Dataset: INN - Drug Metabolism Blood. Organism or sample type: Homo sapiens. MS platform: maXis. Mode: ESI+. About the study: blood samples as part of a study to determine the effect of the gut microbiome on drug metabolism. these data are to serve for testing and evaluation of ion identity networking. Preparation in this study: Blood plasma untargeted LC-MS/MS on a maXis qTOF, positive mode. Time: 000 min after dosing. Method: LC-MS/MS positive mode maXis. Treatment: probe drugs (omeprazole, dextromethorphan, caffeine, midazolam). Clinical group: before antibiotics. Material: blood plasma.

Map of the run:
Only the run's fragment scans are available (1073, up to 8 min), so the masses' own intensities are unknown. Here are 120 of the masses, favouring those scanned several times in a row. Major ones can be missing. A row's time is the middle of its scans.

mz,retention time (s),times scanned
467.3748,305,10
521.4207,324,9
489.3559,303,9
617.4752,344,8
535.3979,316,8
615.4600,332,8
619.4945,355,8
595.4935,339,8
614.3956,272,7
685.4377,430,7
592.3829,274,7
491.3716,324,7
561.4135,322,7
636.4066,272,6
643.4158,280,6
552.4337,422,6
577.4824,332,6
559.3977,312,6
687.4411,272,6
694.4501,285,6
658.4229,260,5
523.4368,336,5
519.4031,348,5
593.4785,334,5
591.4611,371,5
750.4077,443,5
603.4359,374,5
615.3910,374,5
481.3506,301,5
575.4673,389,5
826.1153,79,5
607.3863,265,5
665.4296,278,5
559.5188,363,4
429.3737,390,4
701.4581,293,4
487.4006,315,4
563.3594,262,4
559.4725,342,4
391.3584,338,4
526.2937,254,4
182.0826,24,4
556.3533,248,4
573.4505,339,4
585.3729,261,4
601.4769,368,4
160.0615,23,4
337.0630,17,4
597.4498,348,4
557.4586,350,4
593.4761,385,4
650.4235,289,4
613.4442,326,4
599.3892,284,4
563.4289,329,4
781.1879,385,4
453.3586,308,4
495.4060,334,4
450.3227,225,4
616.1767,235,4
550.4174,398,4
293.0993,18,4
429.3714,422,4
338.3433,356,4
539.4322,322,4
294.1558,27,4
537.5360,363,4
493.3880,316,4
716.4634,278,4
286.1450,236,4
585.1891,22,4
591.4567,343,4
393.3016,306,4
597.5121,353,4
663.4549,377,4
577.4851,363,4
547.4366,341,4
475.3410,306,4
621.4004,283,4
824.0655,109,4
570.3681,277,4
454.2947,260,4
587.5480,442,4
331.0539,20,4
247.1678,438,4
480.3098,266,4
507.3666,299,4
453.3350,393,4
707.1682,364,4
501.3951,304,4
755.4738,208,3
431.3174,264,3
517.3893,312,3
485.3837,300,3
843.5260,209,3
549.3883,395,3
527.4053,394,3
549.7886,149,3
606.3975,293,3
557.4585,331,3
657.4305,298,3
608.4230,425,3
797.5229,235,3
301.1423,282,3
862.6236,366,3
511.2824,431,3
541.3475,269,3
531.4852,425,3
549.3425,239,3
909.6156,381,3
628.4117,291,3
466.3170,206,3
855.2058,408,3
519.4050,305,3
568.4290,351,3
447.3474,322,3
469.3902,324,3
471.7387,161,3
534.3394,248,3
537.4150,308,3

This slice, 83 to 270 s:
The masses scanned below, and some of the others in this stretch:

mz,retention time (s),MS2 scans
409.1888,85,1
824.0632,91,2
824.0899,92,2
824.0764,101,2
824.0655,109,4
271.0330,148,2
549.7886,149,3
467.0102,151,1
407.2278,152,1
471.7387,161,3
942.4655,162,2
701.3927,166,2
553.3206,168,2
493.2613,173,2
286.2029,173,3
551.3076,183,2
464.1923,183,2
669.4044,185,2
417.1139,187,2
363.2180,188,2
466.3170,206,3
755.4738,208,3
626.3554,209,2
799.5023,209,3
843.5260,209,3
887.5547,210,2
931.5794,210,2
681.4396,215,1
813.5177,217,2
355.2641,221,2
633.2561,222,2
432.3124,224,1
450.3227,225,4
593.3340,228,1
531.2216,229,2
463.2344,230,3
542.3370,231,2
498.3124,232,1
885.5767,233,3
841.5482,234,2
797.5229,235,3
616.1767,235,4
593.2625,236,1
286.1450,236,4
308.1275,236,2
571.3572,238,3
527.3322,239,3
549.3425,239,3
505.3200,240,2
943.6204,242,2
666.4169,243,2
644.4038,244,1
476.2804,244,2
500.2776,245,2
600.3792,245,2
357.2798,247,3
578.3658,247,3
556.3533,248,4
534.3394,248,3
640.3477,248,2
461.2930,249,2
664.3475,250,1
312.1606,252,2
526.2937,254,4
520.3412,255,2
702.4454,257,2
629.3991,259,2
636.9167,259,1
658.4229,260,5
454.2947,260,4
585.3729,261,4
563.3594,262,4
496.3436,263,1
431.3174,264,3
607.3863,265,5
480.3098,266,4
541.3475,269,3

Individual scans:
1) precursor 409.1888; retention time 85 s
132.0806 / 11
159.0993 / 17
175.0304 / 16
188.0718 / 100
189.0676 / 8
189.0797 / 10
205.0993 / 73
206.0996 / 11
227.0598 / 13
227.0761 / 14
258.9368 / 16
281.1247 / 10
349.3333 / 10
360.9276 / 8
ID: Ion formula C22H25N4O4+; adduct and structure open. Class: Indoles and derivatives.
Peak assignments:
132.0806 C9H10N+
188.0718 C11H10NO2+
189.0676 C10H9N2O2+
227.0761 C8H11N4O4+
281.1247 C12H17N4O4+

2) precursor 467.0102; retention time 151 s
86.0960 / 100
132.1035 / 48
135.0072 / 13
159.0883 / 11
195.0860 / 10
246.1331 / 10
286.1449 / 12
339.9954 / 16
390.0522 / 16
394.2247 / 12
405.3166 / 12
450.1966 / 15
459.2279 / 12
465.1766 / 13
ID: Fragments with one fitting formula: 132.1035 C6H14NO2+, 86.0960 C5H12N+. No formula scored well. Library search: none.

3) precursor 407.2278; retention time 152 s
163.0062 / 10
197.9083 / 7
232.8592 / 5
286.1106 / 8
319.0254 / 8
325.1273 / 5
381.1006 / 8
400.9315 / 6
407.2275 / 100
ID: Best ion formula, uncertain: C18H32N4NaO5+. This ion alone may not settle the call.

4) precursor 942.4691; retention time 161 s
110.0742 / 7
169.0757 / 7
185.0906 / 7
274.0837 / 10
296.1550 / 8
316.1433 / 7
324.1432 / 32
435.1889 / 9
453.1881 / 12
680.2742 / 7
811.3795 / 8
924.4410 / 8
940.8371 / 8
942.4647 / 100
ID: Best ion formula, uncertain: C43H64N11O13+.
Possible structures for C43H63N11O13 [M+H]+ (probability):
0.21 CC(C)CC(NC(=O)C(CC(C)C)NC(=O)C(CO)NC(=O)C(C)NC(=O)C(CO)NC(=O)C(CCC(=O)O)NC(=O)C(Cc1c[nH]c2ccccc12)NC(=O)C(N)Cc1cnc[nH]1)C(=O)O
0.79 other
Peak assignments:
169.0757 C11H9N2+
942.4647 C43H64N11O13+ precursor

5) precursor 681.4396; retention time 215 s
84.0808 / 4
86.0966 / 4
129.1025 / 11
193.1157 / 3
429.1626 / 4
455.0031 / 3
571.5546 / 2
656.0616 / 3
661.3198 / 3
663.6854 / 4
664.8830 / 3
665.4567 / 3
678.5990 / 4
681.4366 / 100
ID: Fragments with one fitting formula: 86.0966 C5H12N+, 84.0808 C5H10N+. No formula scored well. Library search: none.

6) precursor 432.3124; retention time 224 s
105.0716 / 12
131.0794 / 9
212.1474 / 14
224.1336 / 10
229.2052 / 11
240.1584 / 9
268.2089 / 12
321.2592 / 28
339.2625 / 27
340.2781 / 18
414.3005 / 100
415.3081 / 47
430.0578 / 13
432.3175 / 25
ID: Ion formula C26H42NO4+; adduct and structure open.
Peak assignments:
105.0716 C8H9+
240.1584 C13H22NO3+
268.2089 C19H26N+
321.2592 C24H33+
414.3005 C26H40NO3+ loss of H2O

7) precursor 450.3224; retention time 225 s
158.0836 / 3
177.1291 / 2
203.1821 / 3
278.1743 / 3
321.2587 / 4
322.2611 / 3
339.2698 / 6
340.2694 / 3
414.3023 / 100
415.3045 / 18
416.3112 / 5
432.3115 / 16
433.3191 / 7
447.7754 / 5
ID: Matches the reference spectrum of Glycoursodeoxycholic acid. Formula C26H43NO5, ion [M+H]+, structure CC(CCC(=O)NCC(=O)O)C1CCC2C3C(O)CC4CC(O)CCC4(C)C3CCC12C. Alternative with the same formula: Glycohyodeoxycholic acid (CC(CCC(=O)NCC(=O)O)C1CCC2C3CC(O)C4CC(O)CCC4(C)C3CCC12C).
Peak assignments:
321.2587 C24H33+
339.2698 C24H35O+
414.3023 C26H40NO3+ loss of 2 H2O
432.3115 C26H42NO4+ loss of H2O

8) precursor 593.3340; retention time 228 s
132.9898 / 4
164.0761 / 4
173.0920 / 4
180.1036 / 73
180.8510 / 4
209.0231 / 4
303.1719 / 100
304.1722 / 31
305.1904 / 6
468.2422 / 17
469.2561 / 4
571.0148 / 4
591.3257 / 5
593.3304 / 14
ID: Likely formula C33H44N4O6 ([M+H]+, ion C33H45N4O6+). Class: Tetrapyrroles and derivatives.
Possible structures for C33H44N4O6 [M+H]+ (probability):
0.47 Urobilinogen, CCC1=C(C)C(Cc2[nH]c(Cc3[nH]c(CC4NC(=O)C(C)=C4CC)c(C)c3CCC(=O)O)c(CCC(=O)O)c2C)NC1=O
0.14 CCC1=C(C)C(Cc2[nH]c(Cc3[nH]c(CC4NC(=O)C(CC)=C4C)c(C)c3CCC(=O)O)c(CCC(=O)O)c2C)NC1=O
0.39 other
Peak assignments:
180.1036 C10H14NO2+
305.1904 C22H25O+
468.2422 C27H34NO6+
469.2561 C28H37O6+

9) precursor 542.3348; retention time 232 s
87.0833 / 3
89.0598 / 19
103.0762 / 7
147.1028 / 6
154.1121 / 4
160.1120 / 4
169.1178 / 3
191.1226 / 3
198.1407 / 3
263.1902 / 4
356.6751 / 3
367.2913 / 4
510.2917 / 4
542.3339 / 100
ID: Fragments with one fitting formula: 89.0598 C4H9O2+. No formula scored well. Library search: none.

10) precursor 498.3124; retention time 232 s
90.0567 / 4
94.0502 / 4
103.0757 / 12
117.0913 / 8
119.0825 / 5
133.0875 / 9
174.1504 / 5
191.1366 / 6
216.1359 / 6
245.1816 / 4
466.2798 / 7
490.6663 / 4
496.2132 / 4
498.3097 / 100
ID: Fragments with one fitting formula: 90.0567 C3H8NO2+. No formula scored well. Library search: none.

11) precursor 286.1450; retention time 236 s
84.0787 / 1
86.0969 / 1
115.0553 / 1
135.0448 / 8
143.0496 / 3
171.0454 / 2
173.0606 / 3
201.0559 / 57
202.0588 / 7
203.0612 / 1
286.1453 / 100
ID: Piperine, C17H19NO3, [M+H]+, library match (level 2). SMILES O=C(C=CC=Cc1ccc2c(c1)OCO2)N1CCCCC1 A positional isomer or stereoisomer could give the same spectrum. Belongs to Alkaloids and derivatives.
Peak assignments:
86.0969 C5H12N+ from *N1CCCCC1
115.0553 C9H7+
135.0448 C8H7O2+
143.0496 C10H7O+
171.0454 C11H7O2+
173.0606 C11H9O2+ from *C=CC=Cc1ccc2c(c1)OCO2
201.0559 C12H9O3+ from *C(=O)C=CC=Cc1ccc2c(c1)OCO2
286.1453 C17H20NO3+ precursor

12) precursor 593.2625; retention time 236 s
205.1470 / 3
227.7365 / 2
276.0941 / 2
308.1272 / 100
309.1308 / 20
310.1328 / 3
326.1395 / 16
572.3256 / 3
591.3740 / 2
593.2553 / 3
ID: Elutes with scan 11, and together they fit one molecule, C17H19NO3, as [M+H]+ there and [2M+Na]+ here. The ion is then C34H38N2NaO6+.

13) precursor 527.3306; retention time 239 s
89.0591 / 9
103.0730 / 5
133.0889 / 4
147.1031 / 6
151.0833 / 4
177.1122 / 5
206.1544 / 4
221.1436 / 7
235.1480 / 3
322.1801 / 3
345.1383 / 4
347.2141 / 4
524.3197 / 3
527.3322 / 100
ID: Fragments with one fitting formula: 89.0591 C4H9O2+. No formula scored well. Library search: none.

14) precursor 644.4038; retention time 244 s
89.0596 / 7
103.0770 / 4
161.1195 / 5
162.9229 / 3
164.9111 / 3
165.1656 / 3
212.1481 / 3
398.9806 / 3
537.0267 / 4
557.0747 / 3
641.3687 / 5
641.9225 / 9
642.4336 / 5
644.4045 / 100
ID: Fragments with one fitting formula: 165.1656 C12H21+, 103.0770 C5H11O2+, 89.0596 C4H9O2+. No formula scored well. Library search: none.

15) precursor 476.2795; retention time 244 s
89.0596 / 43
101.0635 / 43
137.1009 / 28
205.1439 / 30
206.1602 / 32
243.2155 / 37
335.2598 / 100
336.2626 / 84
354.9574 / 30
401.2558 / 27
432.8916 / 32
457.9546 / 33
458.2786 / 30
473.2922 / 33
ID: lysophosphatidylethanolamine; LPE 18:3; C23H42NO7P; [M+H]+. The chain is known only by its carbons and double bonds.
Peak assignments:
89.0596 C4H9O2+
205.1439 C10H21O4+
335.2598 C21H35O3+
336.2626 C17H39NO3P+

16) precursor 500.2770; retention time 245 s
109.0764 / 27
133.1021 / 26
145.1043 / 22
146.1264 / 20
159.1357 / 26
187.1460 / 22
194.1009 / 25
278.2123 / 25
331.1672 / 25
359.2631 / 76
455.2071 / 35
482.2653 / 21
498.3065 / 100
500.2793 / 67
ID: Lipid: LPE 20:5 (C25H42NO7P, [M+H]+).
Peak assignments:
133.1021 C10H13+
187.1460 C14H19+
278.2123 C17H28NO2+
331.1672 C16H28O5P+
482.2653 C25H41NO6P+ loss of H2O
500.2793 C25H43NO7P+ precursor

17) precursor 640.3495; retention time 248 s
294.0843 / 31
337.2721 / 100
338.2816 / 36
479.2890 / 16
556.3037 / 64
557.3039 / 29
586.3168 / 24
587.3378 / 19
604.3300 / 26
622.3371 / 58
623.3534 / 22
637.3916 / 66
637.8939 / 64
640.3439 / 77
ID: Mass differences fit H2O to 622.3371, 2 H2O to 604.3300, 3 H2O to 586.3168. No formula scored well. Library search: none.

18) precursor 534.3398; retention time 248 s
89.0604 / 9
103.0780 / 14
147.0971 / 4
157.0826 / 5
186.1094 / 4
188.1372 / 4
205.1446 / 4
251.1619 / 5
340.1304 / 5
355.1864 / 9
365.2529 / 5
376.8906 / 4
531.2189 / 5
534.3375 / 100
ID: Fragments with one fitting formula: 89.0604 C4H9O2+. No formula scored well. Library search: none.

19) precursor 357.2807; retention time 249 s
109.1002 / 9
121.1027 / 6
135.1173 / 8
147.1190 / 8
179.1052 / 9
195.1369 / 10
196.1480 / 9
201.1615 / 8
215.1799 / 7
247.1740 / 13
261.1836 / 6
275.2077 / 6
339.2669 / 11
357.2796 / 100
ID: Best ion formula, uncertain: C24H37O2+.

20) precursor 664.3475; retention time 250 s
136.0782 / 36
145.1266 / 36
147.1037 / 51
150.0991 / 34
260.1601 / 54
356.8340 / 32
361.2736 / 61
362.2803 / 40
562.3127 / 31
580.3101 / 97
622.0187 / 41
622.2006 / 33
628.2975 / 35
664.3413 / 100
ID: No formula scored well. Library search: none.

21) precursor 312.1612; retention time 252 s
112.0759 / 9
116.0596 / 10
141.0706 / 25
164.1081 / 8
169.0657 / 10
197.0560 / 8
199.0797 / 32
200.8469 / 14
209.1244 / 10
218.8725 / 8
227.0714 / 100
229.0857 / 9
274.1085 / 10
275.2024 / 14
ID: Ion formula C19H22NO3+; adduct and structure open. This scan alone may not settle the call.
Peak assignments:
112.0759 C6H10NO+
141.0706 C11H9+
164.1081 C10H14NO+
169.0657 C12H9O+
227.0714 C14H11O3+ loss of C5H11N
229.0857 C14H13O3+ loss of C5H9N

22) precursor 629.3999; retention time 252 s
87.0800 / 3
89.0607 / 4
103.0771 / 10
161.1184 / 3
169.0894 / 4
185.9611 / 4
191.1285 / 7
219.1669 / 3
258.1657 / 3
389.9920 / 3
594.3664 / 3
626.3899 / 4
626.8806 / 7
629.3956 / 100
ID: Mass differences fit H2O + NH3 to 594.3664. Fragments with one fitting formula: 103.0771 C5H11O2+, 89.0607 C4H9O2+. No formula scored well. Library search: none.

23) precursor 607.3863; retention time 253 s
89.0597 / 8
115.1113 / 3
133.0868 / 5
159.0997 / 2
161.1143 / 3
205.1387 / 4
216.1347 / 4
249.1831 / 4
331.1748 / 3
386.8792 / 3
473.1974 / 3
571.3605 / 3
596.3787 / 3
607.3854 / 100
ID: Mass differences fit 2 H2O to 571.3605. Fragments with one fitting formula: 89.0597 C4H9O2+. No formula scored well. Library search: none.

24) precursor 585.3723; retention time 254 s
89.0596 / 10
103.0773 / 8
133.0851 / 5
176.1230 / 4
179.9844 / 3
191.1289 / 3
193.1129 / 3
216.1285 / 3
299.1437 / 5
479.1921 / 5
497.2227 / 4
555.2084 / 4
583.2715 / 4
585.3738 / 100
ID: Fragments with one fitting formula: 89.0596 C4H9O2+. No formula scored well. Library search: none.

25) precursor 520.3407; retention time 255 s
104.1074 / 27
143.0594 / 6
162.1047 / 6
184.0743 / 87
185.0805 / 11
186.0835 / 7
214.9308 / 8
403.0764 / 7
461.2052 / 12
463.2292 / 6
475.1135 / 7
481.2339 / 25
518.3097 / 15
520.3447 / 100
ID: Lipid: LPC 18:2 (C26H50NO7P, [M+H]+).
Peak assignments:
104.1074 C5H14NO+
520.3447 C26H51NO7P+ precursor

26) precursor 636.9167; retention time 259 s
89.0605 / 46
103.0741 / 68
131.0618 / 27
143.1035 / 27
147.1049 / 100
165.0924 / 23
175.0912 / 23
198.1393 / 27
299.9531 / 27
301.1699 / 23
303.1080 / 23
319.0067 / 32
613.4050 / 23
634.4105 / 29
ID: Fragments with one fitting formula: 89.0605 C4H9O2+. No formula scored well. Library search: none.

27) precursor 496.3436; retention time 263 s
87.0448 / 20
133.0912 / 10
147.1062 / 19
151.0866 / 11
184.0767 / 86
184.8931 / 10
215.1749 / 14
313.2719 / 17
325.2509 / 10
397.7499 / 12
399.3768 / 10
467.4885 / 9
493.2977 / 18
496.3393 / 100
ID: Best ion formula, uncertain: C24H51NO7P+.
Peak assignments:
87.0448 C4H7O2+
184.0767 C12H10NO+
313.2719 C19H37O3+
325.2509 C16H38O4P+
496.3393 C24H51NO7P+ precursor

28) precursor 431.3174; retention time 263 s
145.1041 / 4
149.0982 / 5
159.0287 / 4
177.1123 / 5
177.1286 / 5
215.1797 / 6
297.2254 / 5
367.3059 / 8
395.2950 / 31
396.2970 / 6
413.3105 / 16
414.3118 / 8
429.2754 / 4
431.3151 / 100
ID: Best ion formula, uncertain: C27H43O4+.
Peak assignments:
177.1286 C12H17O+
215.1797 C16H23+
395.2950 C27H39O2+ loss of 2 H2O
431.3151 C27H43O4+ precursor

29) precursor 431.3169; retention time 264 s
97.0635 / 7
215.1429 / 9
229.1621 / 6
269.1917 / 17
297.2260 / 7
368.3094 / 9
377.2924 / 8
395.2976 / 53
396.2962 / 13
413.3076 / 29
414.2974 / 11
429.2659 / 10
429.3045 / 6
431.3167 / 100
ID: Ion formula C27H43O4+; adduct and structure open.
Peak assignments:
97.0635 C6H9O+
215.1429 C15H19O+
269.1917 C19H25O+
395.2976 C27H39O2+ loss of 2 H2O
413.3076 C27H41O3+ loss of H2O
431.3167 C27H43O4+ precursor

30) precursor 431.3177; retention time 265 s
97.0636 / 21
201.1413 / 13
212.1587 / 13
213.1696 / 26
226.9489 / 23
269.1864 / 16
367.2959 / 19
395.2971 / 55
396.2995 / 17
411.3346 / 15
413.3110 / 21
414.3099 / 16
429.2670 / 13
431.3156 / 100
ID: Best ion formula, uncertain: C27H43O4+.

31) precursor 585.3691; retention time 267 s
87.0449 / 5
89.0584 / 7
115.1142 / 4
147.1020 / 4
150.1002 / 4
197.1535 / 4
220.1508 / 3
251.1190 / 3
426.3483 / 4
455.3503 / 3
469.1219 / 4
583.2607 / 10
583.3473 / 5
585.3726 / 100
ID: Fragments with one fitting formula: 89.0584 C4H9O2+, 87.0449 C4H7O2+. No formula scored well. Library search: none.

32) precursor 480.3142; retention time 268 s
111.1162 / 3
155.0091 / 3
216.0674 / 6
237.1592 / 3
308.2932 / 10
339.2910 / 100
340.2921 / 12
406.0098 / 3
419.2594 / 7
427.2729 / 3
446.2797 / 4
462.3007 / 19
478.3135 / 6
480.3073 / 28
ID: Likely formula C23H46NO7P ([M+H]+, ion C23H47NO7P+). Class: Glycerophospholipids. This scan alone may not settle the call.
Peak assignments:
308.2932 C20H38NO+
339.2910 C21H39O3+
419.2594 C21H40O6P+ loss of C2H7NO
462.3007 C23H45NO6P+ loss of H2O
480.3073 C23H47NO7P+ precursor

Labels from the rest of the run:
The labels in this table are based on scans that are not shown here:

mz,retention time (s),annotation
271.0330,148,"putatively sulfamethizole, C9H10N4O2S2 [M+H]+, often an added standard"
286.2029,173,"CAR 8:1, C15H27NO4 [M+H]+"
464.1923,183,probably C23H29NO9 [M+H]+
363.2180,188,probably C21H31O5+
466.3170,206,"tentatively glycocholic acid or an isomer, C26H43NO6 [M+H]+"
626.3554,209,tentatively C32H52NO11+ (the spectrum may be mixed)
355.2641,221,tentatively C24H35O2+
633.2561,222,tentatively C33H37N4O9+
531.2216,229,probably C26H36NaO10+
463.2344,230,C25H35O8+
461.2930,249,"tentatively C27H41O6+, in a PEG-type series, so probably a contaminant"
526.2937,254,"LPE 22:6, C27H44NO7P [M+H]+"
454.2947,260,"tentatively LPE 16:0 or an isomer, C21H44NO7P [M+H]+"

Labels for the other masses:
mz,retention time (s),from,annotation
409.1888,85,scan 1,C22H25N4O4+
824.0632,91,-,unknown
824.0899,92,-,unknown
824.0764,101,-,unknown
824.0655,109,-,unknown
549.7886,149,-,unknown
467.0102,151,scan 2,unknown
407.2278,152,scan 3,tentatively C18H32N4NaO5+
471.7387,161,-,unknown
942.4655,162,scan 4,tentatively C43H64N11O13+
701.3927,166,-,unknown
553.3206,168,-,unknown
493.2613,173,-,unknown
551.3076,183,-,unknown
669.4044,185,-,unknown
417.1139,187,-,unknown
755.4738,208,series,"probably an ethoxylated polymer, one of a series 44.026 Da apart in neutral mass"
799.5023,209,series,"probably an ethoxylated polymer, one of a series 44.026 Da apart in neutral mass"
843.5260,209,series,"probably an ethoxylated polymer, one of a series 44.026 Da apart in neutral mass"
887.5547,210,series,"probably an ethoxylated polymer, one of a series 44.026 Da apart in neutral mass"
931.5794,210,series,"probably an ethoxylated polymer, one of a series 44.026 Da apart in neutral mass"
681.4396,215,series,"probably an ethoxylated polymer, one of a series 44.026 Da apart in neutral mass"
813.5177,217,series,"probably an ethoxylated polymer, one of a series 44.026 Da apart in neutral mass"
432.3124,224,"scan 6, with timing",probably [M+H-H2O]+ of the molecule that gives 450.3227 (putatively Glycoursodeoxycholic acid or an isomer)
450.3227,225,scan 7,"putatively Glycoursodeoxycholic acid or an isomer, C26H43NO5 [M+H]+"
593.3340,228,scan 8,probably C33H44N4O6 [M+H]+
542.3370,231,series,"probably an ethoxylated polymer, one of a series 44.026 Da apart in neutral mass"
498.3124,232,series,"probably an ethoxylated polymer, one of a series 44.026 Da apart in neutral mass"
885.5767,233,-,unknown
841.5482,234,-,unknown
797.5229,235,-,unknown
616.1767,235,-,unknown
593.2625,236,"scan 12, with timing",probably [2M+Na]+ of the molecule that gives 286.1450 (putatively Piperine)
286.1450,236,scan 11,"putatively Piperine, C17H19NO3 [M+H]+"
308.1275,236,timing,probably [M+Na]+ of the molecule that gives 286.1450 (putatively Piperine)
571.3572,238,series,"probably an ethoxylated polymer, one of a series 44.026 Da apart in neutral mass"
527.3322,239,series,"probably an ethoxylated polymer, one of a series 44.026 Da apart in neutral mass"
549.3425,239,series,"probably an ethoxylated polymer, one of a series 44.026 Da apart in neutral mass"
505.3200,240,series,"probably an ethoxylated polymer, one of a series 44.026 Da apart in neutral mass"
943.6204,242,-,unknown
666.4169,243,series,"probably an ethoxylated polymer, one of a series 44.026 Da apart in neutral mass"
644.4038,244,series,"probably an ethoxylated polymer, one of a series 44.026 Da apart in neutral mass"
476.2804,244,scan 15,"LPE 18:3, C23H42NO7P [M+H]+"
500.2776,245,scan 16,"LPE 20:5, C25H42NO7P [M+H]+"
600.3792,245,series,"probably an ethoxylated polymer, one of a series 44.026 Da apart in neutral mass"
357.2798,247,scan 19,tentatively C24H37O2+
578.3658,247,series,"probably an ethoxylated polymer, one of a series 44.026 Da apart in neutral mass"
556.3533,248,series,"probably an ethoxylated polymer, one of a series 44.026 Da apart in neutral mass"
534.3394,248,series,"probably an ethoxylated polymer, one of a series 44.026 Da apart in neutral mass"
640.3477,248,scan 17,unknown
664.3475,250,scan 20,unknown
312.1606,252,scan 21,probably C19H22NO3+
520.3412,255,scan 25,"LPC 18:2, C26H50NO7P [M+H]+"
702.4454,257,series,"probably an ethoxylated polymer, one of a series 44.026 Da apart in neutral mass"
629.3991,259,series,"probably an ethoxylated polymer, one of a series 44.026 Da apart in neutral mass"
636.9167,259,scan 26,unknown
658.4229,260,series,"probably an ethoxylated polymer, one of a series 44.026 Da apart in neutral mass"
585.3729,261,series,"probably an ethoxylated polymer, one of a series 44.026 Da apart in neutral mass"
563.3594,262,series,"probably an ethoxylated polymer, one of a series 44.026 Da apart in neutral mass"
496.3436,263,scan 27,tentatively C24H51NO7P+
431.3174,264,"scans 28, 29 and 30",tentatively C27H43O4+
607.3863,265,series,"probably an ethoxylated polymer, one of a series 44.026 Da apart in neutral mass"
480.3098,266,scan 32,probably C23H46NO7P [M+H]+
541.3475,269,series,"probably an ethoxylated polymer, one of a series 44.026 Da apart in neutral mass"

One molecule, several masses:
- At 225 s, 2 masses probably come from one molecule, putatively Glycoursodeoxycholic acid or an isomer (C26H43NO5): 450.3227 [M+H]+ and 432.3124 [M+H-H2O]+.
- At 236 s, 3 masses probably come from one molecule, putatively Piperine (C17H19NO3): 286.1450 [M+H]+, 308.1275 [M+Na]+ and 593.2625 [2M+Na]+.